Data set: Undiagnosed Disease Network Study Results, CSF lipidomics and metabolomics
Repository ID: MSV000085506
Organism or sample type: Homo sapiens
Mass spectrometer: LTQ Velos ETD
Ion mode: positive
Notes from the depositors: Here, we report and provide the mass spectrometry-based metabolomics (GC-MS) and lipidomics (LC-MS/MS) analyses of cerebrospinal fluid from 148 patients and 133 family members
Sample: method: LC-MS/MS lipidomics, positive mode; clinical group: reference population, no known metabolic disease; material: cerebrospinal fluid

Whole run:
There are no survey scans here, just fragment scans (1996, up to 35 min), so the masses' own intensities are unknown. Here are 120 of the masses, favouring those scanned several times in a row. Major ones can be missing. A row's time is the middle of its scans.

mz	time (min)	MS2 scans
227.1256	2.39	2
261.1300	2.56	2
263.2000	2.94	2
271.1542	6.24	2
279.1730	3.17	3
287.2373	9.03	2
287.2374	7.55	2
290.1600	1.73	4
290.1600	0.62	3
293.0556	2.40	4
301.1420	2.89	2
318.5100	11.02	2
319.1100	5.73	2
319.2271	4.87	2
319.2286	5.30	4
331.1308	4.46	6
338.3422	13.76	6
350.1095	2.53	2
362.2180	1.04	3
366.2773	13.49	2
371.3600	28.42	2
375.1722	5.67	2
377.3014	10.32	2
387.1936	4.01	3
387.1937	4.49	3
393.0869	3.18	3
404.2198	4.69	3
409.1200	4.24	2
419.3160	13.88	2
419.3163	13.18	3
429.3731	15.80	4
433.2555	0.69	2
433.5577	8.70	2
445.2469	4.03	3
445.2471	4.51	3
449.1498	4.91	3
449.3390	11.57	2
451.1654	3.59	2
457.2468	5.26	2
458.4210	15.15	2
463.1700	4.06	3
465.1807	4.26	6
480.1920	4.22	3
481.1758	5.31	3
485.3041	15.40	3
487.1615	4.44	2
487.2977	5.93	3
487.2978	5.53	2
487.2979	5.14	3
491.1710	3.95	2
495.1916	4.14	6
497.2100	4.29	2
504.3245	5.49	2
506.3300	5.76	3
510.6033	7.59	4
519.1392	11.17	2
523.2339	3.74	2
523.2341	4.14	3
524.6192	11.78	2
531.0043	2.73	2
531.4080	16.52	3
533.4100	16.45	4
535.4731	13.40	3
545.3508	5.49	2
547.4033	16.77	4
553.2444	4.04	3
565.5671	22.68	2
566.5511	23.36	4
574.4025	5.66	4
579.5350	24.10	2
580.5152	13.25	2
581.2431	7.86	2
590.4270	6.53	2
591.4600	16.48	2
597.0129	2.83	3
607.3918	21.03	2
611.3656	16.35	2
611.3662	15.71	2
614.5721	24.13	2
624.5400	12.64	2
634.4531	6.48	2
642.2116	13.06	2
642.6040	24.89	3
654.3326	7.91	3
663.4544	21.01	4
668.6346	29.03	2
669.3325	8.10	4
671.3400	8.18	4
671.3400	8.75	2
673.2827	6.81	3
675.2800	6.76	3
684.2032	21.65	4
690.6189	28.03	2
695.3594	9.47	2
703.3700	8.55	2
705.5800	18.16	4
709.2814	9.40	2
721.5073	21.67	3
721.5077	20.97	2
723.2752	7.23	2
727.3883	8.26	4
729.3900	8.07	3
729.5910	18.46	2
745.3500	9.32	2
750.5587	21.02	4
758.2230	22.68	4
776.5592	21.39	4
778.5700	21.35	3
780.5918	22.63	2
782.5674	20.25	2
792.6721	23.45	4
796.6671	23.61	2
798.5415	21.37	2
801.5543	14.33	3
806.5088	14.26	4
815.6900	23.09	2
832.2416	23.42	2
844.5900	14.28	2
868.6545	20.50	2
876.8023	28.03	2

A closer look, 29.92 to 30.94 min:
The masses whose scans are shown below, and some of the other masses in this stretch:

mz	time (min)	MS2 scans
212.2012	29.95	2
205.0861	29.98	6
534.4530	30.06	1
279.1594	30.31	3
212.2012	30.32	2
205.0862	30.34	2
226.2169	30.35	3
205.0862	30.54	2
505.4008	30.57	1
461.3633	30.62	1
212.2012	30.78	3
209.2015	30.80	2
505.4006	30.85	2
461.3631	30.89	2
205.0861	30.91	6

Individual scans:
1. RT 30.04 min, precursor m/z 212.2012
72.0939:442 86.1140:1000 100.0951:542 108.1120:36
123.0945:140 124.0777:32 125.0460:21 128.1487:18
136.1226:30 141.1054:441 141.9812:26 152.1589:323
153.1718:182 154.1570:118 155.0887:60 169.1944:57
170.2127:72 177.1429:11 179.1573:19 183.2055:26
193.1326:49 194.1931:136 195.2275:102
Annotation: Tentative composition C13H26NO+. This scan alone may not settle the call. Some main peaks are unassigned, so the spectrum may be mixed.

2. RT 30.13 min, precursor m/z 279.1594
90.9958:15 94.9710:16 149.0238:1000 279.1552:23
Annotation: C16H23O4+; most likely C16H22O4 as [M+H]+. No structure assigned. Estimated probability 0.83. Likely class: Benzene and substituted derivatives.
Assigned peaks:
149.0238 C8H5O3+
Chance of each structure for C16H22O4 [M+H]+:
0.34 Dibutyl phthalate, CCCCOC(=O)c1ccccc1C(=O)OCCCC
0.07 Diisobutyl phthalate, CC(C)COC(=O)c1ccccc1C(=O)OCC(C)C
0.06 Octyl hydrogen phthalate, CCCCCCCCOC(=O)c1ccccc1C(=O)O
0.53 other

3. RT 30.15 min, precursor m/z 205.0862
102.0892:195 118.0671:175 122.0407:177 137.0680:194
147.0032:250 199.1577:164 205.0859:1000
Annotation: Tentative composition C12H13O3+. This scan alone may not settle the call.

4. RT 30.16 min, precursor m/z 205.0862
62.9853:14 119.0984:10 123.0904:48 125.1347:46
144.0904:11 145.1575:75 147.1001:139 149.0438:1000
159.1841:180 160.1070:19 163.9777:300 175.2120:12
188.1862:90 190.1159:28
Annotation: Composition C12H13O3+; not identified further. This scan alone may not settle the call. Some main peaks are unassigned, so the spectrum may be mixed.

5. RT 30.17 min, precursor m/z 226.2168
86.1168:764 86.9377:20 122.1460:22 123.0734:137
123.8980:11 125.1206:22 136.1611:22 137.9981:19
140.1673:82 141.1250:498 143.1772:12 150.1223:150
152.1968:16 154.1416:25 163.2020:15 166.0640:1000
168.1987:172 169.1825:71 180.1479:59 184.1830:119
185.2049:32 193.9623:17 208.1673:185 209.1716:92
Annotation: Tentative composition C14H28NO+. This scan alone may not settle the call.

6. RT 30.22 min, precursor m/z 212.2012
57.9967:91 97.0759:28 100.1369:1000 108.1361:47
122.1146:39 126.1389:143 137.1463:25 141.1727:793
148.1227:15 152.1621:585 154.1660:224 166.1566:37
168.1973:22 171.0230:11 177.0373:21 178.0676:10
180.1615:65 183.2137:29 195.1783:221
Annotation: Tentative composition C13H26NO+. This scan alone may not settle the call.

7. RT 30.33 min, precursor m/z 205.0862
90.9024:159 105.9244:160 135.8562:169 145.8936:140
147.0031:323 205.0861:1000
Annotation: Tentative composition C12H13O3+.

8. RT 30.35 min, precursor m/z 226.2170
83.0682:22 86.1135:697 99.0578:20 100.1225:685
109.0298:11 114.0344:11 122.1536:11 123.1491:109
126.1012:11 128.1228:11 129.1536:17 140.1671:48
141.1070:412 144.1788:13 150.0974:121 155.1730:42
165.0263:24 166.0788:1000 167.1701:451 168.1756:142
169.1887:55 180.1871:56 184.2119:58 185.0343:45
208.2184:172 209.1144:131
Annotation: Tentative composition C14H28NO+. This scan alone may not settle the call. Some main peaks are unassigned, so the spectrum may be mixed.

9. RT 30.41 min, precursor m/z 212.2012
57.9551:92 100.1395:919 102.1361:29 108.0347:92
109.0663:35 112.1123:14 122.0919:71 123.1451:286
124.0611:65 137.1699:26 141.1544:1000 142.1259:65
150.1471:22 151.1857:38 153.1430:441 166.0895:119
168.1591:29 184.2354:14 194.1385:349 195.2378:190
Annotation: Tentative composition C13H26NO+. This scan alone may not settle the call.

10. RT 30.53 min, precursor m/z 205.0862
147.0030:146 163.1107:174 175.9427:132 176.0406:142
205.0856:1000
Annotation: Tentative composition C12H13O3+. This scan alone may not settle the call.

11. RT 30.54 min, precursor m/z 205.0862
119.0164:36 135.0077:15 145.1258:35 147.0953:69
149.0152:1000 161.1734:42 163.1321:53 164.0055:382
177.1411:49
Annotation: Tentative composition C12H13O3+. This scan alone may not settle the call. Some main peaks are unassigned, so the spectrum may be mixed.

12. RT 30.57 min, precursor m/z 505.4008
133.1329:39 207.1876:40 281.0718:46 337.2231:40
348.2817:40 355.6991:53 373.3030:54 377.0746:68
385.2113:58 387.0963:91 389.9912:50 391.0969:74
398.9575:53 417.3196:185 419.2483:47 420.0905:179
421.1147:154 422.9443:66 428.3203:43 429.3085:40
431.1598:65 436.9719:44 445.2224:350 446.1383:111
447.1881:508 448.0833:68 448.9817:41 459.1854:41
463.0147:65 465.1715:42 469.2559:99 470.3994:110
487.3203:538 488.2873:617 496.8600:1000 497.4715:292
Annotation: Tentative composition C30H53N2O4+. This scan alone may not settle the call. Some main peaks are unassigned, so the spectrum may be mixed.

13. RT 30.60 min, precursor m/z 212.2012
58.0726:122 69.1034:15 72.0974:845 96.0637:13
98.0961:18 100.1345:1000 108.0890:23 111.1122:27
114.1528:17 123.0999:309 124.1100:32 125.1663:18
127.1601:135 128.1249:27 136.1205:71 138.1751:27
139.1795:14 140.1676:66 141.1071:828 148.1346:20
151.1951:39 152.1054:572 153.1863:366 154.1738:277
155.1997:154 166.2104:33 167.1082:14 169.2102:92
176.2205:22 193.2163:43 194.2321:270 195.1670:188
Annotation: Tentative composition C13H26NO+. This scan alone may not settle the call. Some main peaks are unassigned, so the spectrum may be mixed.

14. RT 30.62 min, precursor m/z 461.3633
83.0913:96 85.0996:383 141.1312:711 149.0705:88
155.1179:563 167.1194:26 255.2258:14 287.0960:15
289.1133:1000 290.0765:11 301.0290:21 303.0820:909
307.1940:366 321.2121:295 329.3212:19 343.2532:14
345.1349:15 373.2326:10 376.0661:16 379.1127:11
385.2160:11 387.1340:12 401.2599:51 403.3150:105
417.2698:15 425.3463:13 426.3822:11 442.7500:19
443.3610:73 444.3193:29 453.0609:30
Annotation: Tentative composition C29H49O4+. This ion alone may not settle the call. Some main peaks are unassigned, so the spectrum may be mixed.

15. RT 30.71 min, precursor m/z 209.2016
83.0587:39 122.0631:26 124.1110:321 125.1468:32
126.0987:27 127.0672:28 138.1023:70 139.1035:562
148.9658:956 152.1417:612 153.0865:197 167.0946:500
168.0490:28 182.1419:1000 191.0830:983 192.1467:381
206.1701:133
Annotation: Likely siloxane background ion. This scan alone may not settle the call. Estimated probability 0.93.

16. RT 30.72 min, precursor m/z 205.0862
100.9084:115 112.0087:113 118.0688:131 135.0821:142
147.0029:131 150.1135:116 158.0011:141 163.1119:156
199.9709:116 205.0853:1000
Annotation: Composition C12H13O3+; not identified further. This scan alone may not settle the call.

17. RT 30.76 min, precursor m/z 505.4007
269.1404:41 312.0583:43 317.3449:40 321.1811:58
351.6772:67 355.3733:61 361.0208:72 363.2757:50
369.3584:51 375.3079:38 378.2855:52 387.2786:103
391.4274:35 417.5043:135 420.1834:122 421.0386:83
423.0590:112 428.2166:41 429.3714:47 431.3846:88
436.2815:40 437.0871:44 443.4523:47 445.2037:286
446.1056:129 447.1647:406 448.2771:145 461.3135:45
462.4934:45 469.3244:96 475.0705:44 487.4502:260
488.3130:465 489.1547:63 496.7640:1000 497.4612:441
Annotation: Tentative composition C30H53N2O4+. This scan alone may not settle the call.

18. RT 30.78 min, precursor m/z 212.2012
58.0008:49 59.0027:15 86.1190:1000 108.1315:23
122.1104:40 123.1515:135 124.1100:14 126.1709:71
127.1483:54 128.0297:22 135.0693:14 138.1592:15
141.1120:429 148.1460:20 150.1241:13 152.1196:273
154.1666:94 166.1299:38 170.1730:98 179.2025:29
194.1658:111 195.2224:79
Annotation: Tentative composition C13H26NO+. This scan alone may not settle the call.

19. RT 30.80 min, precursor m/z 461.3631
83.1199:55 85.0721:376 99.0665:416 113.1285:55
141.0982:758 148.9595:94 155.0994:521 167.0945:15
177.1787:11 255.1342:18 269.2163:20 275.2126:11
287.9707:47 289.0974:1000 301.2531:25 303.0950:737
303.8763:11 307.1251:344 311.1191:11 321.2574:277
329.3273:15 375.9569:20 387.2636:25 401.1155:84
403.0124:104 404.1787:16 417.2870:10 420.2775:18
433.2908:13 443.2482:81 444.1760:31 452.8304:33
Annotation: Tentative composition C29H49O4+. This ion alone may not settle the call. Some main peaks are unassigned, so the spectrum may be mixed.

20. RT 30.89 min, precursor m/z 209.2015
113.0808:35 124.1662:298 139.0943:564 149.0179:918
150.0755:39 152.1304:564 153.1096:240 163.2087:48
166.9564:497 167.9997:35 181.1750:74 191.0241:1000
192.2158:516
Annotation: Likely siloxane background ion. This scan alone may not settle the call. Estimated probability 0.87.

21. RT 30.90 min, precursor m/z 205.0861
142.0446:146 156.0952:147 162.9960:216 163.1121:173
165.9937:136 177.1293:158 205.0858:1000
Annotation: Tentative composition C12H13O3+. This scan alone may not settle the call.

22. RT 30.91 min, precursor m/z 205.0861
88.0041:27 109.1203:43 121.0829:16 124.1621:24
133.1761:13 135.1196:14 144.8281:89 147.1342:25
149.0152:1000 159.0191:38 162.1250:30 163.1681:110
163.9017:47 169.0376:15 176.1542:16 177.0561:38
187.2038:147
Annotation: Tentative composition C12H13O3+. This scan alone may not settle the call. Some main peaks are unassigned, so the spectrum may be mixed.

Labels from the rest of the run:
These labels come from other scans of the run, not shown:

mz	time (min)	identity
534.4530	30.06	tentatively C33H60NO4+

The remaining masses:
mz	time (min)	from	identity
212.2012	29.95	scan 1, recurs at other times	tentatively C13H26NO+ (the spectrum may be mixed) (perhaps background, or a peak's tail)
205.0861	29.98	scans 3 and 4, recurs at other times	tentatively C12H13O3+ (perhaps background, or a peak's tail)
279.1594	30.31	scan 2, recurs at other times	probably C16H22O4 [M+H]+ (perhaps background, or a peak's tail)
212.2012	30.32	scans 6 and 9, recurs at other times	tentatively C13H26NO+ (perhaps background, or a peak's tail)
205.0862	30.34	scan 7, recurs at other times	tentatively C12H13O3+ (perhaps background, or a peak's tail)
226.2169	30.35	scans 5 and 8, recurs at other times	tentatively C14H28NO+ (perhaps background, or a peak's tail)
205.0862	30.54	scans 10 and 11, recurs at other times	tentatively C12H13O3+ (perhaps background, or a peak's tail)
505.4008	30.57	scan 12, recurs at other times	tentatively C30H53N2O4+ (the spectrum may be mixed) (perhaps background, or a peak's tail)
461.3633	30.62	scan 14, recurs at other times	tentatively C29H49O4+ (the spectrum may be mixed) (perhaps background, or a peak's tail)
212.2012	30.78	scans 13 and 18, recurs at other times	tentatively C13H26NO+ (the spectrum may be mixed) (perhaps background, or a peak's tail)
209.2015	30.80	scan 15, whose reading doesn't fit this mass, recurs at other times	unknown (perhaps background, or a peak's tail)
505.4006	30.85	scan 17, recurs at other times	tentatively C30H53N2O4+ (perhaps background, or a peak's tail)
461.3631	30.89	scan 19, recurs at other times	tentatively C29H49O4+ (the spectrum may be mixed) (perhaps background, or a peak's tail)
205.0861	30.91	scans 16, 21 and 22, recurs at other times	probably C12H13O3+ (perhaps background, or a peak's tail)